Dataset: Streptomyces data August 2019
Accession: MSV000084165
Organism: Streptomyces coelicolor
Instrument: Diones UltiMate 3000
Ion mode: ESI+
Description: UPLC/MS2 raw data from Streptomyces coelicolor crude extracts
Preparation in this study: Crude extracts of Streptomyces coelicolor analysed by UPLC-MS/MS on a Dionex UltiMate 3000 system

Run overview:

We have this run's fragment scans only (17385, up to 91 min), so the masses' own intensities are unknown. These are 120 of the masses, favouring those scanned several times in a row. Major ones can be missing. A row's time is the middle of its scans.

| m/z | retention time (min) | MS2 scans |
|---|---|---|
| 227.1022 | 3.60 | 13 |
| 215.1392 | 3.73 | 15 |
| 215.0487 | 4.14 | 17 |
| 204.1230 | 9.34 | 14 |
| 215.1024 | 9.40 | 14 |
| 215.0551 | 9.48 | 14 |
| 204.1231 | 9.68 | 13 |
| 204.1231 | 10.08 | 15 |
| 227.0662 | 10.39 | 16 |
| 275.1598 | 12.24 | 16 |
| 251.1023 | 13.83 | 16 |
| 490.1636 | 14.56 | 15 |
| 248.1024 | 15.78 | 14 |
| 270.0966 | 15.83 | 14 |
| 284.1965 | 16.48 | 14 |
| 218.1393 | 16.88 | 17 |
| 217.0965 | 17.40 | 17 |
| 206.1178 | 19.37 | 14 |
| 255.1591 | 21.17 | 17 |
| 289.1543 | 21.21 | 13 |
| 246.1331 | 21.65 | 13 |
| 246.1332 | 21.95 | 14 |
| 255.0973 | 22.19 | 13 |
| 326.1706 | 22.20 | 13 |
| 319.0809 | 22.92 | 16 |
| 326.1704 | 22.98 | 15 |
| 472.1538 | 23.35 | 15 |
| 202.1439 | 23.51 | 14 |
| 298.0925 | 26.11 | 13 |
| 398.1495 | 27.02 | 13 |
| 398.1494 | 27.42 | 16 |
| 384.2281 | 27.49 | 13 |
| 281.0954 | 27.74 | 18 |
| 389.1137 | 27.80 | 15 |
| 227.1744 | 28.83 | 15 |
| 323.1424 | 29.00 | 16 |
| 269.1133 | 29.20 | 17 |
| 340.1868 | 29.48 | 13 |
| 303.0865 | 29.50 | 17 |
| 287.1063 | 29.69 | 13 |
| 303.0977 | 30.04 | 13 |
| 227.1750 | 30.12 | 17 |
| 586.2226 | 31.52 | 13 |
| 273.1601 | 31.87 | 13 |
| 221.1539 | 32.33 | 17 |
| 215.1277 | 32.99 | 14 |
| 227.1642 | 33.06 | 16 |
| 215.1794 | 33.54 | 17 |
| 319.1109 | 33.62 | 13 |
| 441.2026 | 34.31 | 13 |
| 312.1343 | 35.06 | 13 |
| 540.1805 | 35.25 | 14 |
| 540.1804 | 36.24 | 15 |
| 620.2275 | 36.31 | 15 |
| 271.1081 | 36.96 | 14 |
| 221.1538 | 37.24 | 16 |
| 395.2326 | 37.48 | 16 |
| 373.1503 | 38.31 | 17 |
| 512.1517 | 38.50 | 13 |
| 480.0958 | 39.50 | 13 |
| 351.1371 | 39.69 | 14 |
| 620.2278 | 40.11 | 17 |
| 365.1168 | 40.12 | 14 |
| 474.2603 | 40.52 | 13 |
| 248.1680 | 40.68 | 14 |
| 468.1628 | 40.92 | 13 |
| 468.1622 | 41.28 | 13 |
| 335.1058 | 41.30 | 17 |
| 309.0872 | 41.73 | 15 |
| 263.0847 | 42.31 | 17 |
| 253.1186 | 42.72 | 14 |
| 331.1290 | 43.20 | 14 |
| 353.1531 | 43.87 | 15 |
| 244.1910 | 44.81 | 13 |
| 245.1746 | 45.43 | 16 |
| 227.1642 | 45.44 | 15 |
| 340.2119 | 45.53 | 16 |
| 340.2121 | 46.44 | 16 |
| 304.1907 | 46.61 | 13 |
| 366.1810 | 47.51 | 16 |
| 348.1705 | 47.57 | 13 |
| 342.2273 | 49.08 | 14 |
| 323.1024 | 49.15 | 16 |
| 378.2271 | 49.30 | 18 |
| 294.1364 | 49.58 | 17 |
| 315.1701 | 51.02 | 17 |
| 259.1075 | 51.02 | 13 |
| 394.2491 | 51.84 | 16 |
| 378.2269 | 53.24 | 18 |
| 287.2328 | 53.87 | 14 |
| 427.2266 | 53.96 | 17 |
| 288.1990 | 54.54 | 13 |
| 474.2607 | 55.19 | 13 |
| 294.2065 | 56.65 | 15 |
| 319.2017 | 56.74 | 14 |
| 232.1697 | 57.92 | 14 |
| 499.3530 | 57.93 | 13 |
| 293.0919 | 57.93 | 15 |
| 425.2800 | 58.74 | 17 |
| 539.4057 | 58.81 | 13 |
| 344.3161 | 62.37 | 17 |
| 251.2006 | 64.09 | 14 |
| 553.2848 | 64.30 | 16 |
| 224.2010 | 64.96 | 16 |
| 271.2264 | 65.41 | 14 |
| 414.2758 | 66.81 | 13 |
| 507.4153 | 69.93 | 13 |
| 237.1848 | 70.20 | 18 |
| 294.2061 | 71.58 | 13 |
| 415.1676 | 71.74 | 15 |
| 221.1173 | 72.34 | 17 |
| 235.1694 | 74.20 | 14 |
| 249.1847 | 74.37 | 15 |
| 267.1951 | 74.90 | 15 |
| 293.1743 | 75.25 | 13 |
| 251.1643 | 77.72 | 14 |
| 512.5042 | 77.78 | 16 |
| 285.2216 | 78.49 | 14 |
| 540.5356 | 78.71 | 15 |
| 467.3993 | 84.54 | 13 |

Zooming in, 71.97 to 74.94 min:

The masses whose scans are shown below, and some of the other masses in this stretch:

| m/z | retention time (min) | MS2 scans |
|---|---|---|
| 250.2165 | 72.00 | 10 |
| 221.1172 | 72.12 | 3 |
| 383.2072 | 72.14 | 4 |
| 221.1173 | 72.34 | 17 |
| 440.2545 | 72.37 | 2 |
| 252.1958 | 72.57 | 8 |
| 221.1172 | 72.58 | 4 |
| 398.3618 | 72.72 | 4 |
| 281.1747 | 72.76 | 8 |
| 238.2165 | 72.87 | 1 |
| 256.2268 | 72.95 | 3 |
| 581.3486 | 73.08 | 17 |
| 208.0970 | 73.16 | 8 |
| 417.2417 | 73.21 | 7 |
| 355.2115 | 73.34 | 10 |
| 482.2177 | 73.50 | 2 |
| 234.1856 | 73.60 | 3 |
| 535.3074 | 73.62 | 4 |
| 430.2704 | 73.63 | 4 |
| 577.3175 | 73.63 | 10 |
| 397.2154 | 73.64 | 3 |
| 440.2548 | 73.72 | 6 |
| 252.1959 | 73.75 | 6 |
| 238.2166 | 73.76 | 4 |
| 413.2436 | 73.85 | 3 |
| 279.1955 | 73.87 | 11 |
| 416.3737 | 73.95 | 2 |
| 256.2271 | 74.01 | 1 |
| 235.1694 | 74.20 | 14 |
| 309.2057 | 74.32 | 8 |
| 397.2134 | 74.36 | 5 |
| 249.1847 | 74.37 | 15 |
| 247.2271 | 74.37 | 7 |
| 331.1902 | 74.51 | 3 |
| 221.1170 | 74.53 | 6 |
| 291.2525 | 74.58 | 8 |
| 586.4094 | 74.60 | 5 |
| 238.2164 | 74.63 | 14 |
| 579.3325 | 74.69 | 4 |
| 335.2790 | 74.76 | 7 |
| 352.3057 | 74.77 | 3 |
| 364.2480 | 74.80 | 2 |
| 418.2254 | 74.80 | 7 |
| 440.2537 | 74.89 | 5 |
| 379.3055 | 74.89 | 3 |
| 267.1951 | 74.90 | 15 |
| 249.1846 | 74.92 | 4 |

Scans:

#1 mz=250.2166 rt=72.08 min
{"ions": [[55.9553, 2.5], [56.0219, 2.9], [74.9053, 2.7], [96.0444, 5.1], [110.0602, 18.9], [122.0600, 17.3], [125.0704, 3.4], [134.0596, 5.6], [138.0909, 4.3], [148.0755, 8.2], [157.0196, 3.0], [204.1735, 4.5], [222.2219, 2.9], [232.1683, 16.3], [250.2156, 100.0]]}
Best ion formula, uncertain: C16H28NO+. Confidence 0.71.
Peak assignments: m/z 96.0444 C5H6NO+ | m/z 110.0602 C6H8NO+ | m/z 122.0600 C7H8NO+ | m/z 138.0909 C8H12NO+ | m/z 204.1735 C14H22N+ (loss of C2H6O) | m/z 222.2219 C15H28N+ (loss of CO) | m/z 250.2156 precursor

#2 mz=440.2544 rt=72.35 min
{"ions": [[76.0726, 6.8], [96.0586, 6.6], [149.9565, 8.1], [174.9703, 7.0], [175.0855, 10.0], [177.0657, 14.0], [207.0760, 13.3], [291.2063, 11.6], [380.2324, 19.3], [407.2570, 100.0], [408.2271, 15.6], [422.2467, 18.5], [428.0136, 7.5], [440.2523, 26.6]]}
Best ion formula, uncertain: C25H34N3O4+.

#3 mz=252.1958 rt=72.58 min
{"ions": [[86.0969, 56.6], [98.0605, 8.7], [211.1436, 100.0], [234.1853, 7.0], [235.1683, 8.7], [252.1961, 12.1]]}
Ion formula C15H26NO2+; adduct and structure open. Much of the strong signal is not assigned to this ion.

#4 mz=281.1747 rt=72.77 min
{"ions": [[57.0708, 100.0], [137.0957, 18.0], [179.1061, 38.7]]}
Likely formula C16H24O4 ([M+H]+, ion C16H25O4+). Confidence 0.85.
Candidates for C16H24O4 [M+H]+, with the chance of each: 0.10 CCC(C)C(=O)OC12CC3CC(C)(CC(C1)C(=O)O3)C2 | 0.90 none of these
Peak assignments: m/z 57.0708 C4H9+ | m/z 137.0957 C9H13O+ | m/z 179.1061 C11H15O2+

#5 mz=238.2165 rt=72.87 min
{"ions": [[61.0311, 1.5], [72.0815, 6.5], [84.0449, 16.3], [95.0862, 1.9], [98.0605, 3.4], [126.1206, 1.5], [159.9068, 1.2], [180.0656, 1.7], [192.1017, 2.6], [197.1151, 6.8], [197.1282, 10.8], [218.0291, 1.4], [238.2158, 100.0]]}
Best ion formula, uncertain: C15H28NO+. Confidence 0.67.
Peak assignments: m/z 72.0815 C4H10N+ | m/z 84.0449 C4H6NO+ | m/z 95.0862 C7H11+ | m/z 98.0605 C5H8NO+ | m/z 238.2158 precursor

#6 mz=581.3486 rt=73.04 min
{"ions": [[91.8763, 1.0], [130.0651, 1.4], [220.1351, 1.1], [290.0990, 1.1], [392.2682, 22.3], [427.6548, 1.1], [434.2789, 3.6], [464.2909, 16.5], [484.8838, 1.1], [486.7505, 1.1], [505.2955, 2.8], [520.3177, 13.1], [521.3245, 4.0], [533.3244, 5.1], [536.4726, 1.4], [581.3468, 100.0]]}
Precursor loses C2H4O2 to 521.3245. Fragments with one fitting formula: 130.0651 C9H8N+. No formula scored well. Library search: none.

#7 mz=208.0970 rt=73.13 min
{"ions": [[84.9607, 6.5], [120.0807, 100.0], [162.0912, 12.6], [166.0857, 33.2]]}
Tentatively N-acetylphenylalanine, CC(=O)NC(Cc1ccccc1)C(=O)O (C11H13NO3, [M+H]+). Confidence 0.61. Class: Carboxylic acids and derivatives.
Candidates for C11H13NO3 [M+H]+, with the chance of each: 0.61 N-acetylphenylalanine, CC(=O)NC(Cc1ccccc1)C(=O)O | 0.39 none of these
Peak assignments: m/z 120.0807 C8H10N+ (loss of C3H4O3) | m/z 162.0912 C10H12NO+ (loss of CH2O2) | m/z 166.0857 C9H12NO2+ (loss of C2H2O)

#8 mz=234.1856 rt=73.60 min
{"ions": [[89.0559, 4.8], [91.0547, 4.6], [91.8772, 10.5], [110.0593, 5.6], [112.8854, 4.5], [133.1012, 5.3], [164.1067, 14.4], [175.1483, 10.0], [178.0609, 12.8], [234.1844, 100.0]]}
Likely formula C15H23NO ([M+H]+, ion C15H24NO+). Confidence 0.79.
Peak assignments: m/z 91.0547 C7H7+ | m/z 110.0593 C6H8NO+ | m/z 133.1012 C10H13+ | m/z 164.1067 C10H14NO+ (loss of C5H10) | m/z 175.1483 C13H19+ (loss of C2H5NO) | m/z 234.1844 precursor

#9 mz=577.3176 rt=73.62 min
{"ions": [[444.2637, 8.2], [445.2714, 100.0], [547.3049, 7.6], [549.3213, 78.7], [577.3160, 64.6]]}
Precursor loses CO to 549.3213, C5H8O4 to 445.2714. Formula candidates: C35H45O7+, score 0.58. The first would be C35H44O7 as [M+H]+. If C35H45O7+: assigned ions: 549.3213 C34H45O6+, 547.3049 C34H43O6+, 445.2714 C30H37O3+. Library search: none.

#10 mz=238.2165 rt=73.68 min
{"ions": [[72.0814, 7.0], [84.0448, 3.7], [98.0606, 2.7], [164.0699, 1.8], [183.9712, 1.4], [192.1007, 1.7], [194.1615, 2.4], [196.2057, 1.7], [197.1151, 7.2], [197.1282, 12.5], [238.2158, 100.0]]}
Best ion formula, uncertain: C15H28NO+.

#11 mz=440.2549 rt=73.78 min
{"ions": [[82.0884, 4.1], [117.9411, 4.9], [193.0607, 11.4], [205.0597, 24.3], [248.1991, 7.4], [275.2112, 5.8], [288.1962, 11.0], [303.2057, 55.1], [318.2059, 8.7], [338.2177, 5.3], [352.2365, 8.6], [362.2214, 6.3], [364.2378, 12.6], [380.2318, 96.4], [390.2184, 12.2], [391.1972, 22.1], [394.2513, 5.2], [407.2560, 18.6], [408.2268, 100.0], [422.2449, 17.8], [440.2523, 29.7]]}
C25H34N3O4+ fits the precursor's mass; [M+H]+ of C25H33N3O4. Structure not assigned.
Peak assignments: m/z 193.0607 C9H9N2O3+ | m/z 205.0597 C10H9N2O3+ | m/z 248.1991 C16H26NO+ | m/z 275.2112 C17H27N2O+ | m/z 288.1962 C18H26NO2+ | m/z 303.2057 C18H27N2O2+ | m/z 318.2059 C19H28NO3+ | m/z 352.2365 C22H30N3O+ (loss of C3H4O3) | m/z 362.2214 C23H28N3O+ (loss of C2H6O3) | m/z 364.2378 C23H30N3O+ (loss of C2H4O3) | m/z 380.2318 C23H30N3O2+ (loss of C2H4O2) | m/z 390.2184 C24H28N3O2+ | m/z 394.2513 C24H32N3O2+ (loss of CH2O2) | m/z 408.2268 C24H30N3O3+ (loss of CH4O) | m/z 422.2449 C25H32N3O3+ (loss of H2O) | m/z 440.2523 precursor

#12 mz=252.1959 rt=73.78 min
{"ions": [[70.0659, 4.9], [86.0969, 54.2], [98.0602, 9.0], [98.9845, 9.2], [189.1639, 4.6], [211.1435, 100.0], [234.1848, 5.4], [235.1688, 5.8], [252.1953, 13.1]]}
Ion formula C15H26NO2+; adduct and structure open. Much of the strong signal is not assigned to this ion.

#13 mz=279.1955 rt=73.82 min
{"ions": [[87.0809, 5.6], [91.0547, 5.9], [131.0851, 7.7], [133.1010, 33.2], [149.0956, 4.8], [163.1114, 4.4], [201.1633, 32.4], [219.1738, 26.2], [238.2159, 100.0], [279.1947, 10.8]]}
Likely formula C17H26O3 ([M+H]+, ion C17H27O3+).

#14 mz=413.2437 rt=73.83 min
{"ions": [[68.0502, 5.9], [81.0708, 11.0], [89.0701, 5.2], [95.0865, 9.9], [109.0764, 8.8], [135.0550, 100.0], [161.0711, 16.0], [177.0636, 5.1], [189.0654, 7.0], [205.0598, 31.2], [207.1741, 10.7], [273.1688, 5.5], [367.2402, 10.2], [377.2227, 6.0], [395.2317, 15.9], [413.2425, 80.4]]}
Formula C24H32N2O4 ([M+H]+), rings plus double bonds: 10. No structure assigned.
Peak assignments: m/z 68.0502 C4H6N+ | m/z 81.0708 C6H9+ | m/z 89.0701 C3H9N2O+ | m/z 95.0865 C7H11+ | m/z 109.0764 C6H9N2+ | m/z 135.0550 C7H7N2O+ | m/z 161.0711 C9H9N2O+ | m/z 189.0654 C10H9N2O2+ | m/z 205.0598 C10H9N2O3+ | m/z 207.1741 C14H23O+ | m/z 367.2402 C23H31N2O2+ (loss of CH2O2) | m/z 377.2227 C24H29N2O2+ (loss of 2 H2O) | m/z 395.2317 C24H31N2O3+ (loss of H2O) | m/z 413.2425 precursor

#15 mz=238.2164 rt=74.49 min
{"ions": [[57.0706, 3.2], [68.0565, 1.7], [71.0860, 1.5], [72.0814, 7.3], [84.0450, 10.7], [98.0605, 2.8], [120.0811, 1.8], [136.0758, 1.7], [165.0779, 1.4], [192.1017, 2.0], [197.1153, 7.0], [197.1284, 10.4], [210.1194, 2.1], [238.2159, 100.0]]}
Best ion formula, uncertain: C15H28NO+. Confidence 0.67.
Peak assignments: m/z 57.0706 C4H9+ | m/z 71.0860 C5H11+ | m/z 72.0814 C4H10N+ | m/z 84.0450 C4H6NO+ | m/z 98.0605 C5H8NO+ | m/z 120.0811 C8H10N+ | m/z 238.2159 precursor

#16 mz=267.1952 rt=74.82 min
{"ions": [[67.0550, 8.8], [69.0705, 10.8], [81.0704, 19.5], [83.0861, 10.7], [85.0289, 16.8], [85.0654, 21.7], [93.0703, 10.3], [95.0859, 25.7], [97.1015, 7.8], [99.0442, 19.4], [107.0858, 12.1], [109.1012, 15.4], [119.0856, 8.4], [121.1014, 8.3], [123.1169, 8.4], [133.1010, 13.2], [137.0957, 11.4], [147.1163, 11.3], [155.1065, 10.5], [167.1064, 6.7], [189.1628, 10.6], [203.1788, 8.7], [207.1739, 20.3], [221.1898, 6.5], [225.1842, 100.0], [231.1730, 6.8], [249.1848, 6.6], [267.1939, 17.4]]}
Best ion formula, uncertain: C16H27O3+. Confidence 0.81.
Peak assignments: m/z 67.0550 C5H7+ | m/z 69.0705 C5H9+ | m/z 81.0704 C6H9+ | m/z 83.0861 C6H11+ | m/z 85.0289 C4H5O2+ | m/z 85.0654 C5H9O+ | m/z 93.0703 C7H9+ | m/z 95.0859 C7H11+ | m/z 97.1015 C7H13+ | m/z 99.0442 C5H7O2+ | m/z 107.0858 C8H11+ | m/z 109.1012 C8H13+ | m/z 119.0856 C9H11+ | m/z 121.1014 C9H13+ | m/z 123.1169 C9H15+ | m/z 133.1010 C10H13+ | m/z 137.0957 C9H13O+ | m/z 147.1163 C11H15+ | m/z 155.1065 C9H15O2+ | m/z 167.1064 C10H15O2+ | m/z 189.1628 C14H21+ (loss of C2H6O3) | m/z 203.1788 C15H23+ (loss of CH2O2 + H2O) | m/z 207.1739 C14H23O+ (loss of C2H4O2) | m/z 221.1898 C15H25O+ (loss of CH2O2) | m/z 225.1842 C14H25O2+ (loss of C2H2O) | m/z 231.1730 C16H23O+ (loss of 2 H2O) | m/z 249.1848 C16H25O2+ (loss of H2O) | m/z 267.1939 precursor

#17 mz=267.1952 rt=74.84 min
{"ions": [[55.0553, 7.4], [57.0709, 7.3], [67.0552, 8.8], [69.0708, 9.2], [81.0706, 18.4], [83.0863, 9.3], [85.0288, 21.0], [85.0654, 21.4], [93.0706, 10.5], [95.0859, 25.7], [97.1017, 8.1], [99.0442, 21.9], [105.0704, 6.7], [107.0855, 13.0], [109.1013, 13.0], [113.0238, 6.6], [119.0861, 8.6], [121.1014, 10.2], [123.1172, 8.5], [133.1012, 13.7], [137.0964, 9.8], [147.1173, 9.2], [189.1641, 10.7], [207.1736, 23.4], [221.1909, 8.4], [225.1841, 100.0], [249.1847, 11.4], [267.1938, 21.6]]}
Best ion formula, uncertain: C16H27O3+. Confidence 0.81.
Peak assignments: m/z 55.0553 C4H7+ | m/z 57.0709 C4H9+ | m/z 67.0552 C5H7+ | m/z 69.0708 C5H9+ | m/z 81.0706 C6H9+ | m/z 83.0863 C6H11+ | m/z 85.0288 C4H5O2+ | m/z 85.0654 C5H9O+ | m/z 93.0706 C7H9+ | m/z 95.0859 C7H11+ | m/z 97.1017 C7H13+ | m/z 99.0442 C5H7O2+ | m/z 105.0704 C8H9+ | m/z 107.0855 C8H11+ | m/z 109.1013 C8H13+ | m/z 113.0238 C5H5O3+ | m/z 119.0861 C9H11+ | m/z 121.1014 C9H13+ | m/z 123.1172 C9H15+ | m/z 133.1012 C10H13+ | m/z 137.0964 C9H13O+ | m/z 147.1173 C11H15+ | m/z 189.1641 C14H21+ (loss of C2H6O3) | m/z 207.1736 C14H23O+ (loss of C2H4O2) | m/z 221.1909 C15H25O+ (loss of CH2O2) | m/z 225.1841 C14H25O2+ (loss of C2H2O) | m/z 249.1847 C16H25O2+ (loss of H2O) | m/z 267.1938 precursor

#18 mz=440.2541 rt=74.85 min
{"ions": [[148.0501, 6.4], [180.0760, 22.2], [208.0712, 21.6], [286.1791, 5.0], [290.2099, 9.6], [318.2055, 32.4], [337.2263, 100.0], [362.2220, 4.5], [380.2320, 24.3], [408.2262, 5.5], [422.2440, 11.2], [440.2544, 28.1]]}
Likely formula C25H33N3O4 ([M+H]+, ion C25H34N3O4+). Confidence 0.73.
Peak assignments: m/z 148.0501 C7H6N3O+ | m/z 180.0760 C8H10N3O2+ | m/z 208.0712 C9H10N3O3+ | m/z 286.1791 C18H24NO2+ | m/z 290.2099 C18H28NO2+ | m/z 318.2055 C19H28NO3+ | m/z 337.2263 C22H29N2O+ | m/z 362.2220 C23H28N3O+ (loss of C2H6O3) | m/z 380.2320 C23H30N3O2+ (loss of C2H4O2) | m/z 408.2262 C24H30N3O3+ (loss of CH4O) | m/z 422.2440 C25H32N3O3+ (loss of H2O) | m/z 440.2544 precursor

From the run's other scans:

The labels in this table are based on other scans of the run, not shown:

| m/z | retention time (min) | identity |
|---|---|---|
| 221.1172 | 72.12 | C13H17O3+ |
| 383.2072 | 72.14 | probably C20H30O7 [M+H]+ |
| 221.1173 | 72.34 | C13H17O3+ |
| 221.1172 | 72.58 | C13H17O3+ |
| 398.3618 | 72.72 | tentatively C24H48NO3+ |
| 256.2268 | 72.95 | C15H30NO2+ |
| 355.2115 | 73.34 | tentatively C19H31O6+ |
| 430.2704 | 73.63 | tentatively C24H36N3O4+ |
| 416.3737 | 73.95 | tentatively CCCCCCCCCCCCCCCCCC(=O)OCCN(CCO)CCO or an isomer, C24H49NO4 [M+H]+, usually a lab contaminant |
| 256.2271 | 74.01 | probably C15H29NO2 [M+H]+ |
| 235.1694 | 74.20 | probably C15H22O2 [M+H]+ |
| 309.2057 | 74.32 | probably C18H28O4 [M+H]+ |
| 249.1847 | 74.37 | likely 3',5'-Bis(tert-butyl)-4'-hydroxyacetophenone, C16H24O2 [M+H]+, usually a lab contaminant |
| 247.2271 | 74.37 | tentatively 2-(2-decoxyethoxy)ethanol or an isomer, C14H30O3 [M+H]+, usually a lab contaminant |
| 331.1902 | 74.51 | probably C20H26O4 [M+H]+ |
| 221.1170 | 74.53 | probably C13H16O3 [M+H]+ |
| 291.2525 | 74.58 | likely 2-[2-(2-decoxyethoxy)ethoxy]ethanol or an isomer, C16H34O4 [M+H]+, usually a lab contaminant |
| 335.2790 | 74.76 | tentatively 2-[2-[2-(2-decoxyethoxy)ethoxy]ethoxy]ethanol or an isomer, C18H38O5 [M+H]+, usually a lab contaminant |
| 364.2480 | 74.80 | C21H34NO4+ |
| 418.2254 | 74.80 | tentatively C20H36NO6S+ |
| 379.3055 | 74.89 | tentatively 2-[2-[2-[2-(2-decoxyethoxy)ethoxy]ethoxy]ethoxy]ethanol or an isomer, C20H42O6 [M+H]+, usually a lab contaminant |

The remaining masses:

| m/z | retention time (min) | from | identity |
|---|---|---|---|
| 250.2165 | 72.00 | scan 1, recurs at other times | tentatively C16H28NO+ (perhaps background, or a peak's tail) |
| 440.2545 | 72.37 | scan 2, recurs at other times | tentatively C25H34N3O4+ (perhaps background, or a peak's tail) |
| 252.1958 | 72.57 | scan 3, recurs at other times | probably C15H26NO2+ (the spectrum may be mixed) (perhaps background, or a peak's tail) |
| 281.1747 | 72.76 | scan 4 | probably C16H24O4 [M+H]+ |
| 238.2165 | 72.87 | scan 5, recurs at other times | tentatively C15H28NO+ (perhaps background, or a peak's tail) |
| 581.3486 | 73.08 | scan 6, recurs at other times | not assigned (perhaps background, or a peak's tail) |
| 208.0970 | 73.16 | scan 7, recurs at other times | tentatively N-acetylphenylalanine, C11H13NO3 [M+H]+ (perhaps background, or a peak's tail) |
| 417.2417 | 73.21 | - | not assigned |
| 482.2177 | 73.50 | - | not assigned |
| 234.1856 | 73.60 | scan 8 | probably C15H23NO [M+H]+ |
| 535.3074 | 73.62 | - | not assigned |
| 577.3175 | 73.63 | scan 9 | not assigned |
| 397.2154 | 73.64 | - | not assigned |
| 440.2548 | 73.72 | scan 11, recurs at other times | probably C25H33N3O4 [M+H]+ (perhaps background, or a peak's tail) |
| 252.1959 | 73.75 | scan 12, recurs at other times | probably C15H26NO2+ (the spectrum may be mixed) (perhaps background, or a peak's tail) |
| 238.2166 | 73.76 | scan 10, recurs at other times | tentatively C15H28NO+ (perhaps background, or a peak's tail) |
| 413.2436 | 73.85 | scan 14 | probably C24H32N2O4 [M+H]+ |
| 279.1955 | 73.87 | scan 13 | probably C17H26O3 [M+H]+ |
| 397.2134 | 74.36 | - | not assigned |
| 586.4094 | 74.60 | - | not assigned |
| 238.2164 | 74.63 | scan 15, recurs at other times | tentatively C15H28NO+ (perhaps background, or a peak's tail) |
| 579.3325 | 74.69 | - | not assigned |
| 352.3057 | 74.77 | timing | probably [M+NH4]+ of the molecule that gives 335.2790 (C18H38O5), usually a lab contaminant |
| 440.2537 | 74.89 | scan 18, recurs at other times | probably C25H33N3O4 [M+H]+ (perhaps background, or a peak's tail) |
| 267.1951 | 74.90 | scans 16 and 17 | tentatively C16H27O3+ |
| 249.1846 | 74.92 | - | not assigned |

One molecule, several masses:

- At 74.76 min, 2 masses probably come from one molecule, tentatively 2-[2-[2-(2-decoxyethoxy)ethoxy]ethoxy]ethanol or an isomer (C18H38O5), usually a lab contaminant: 335.2790 [M+H]+ and 352.3057 [M+NH4]+.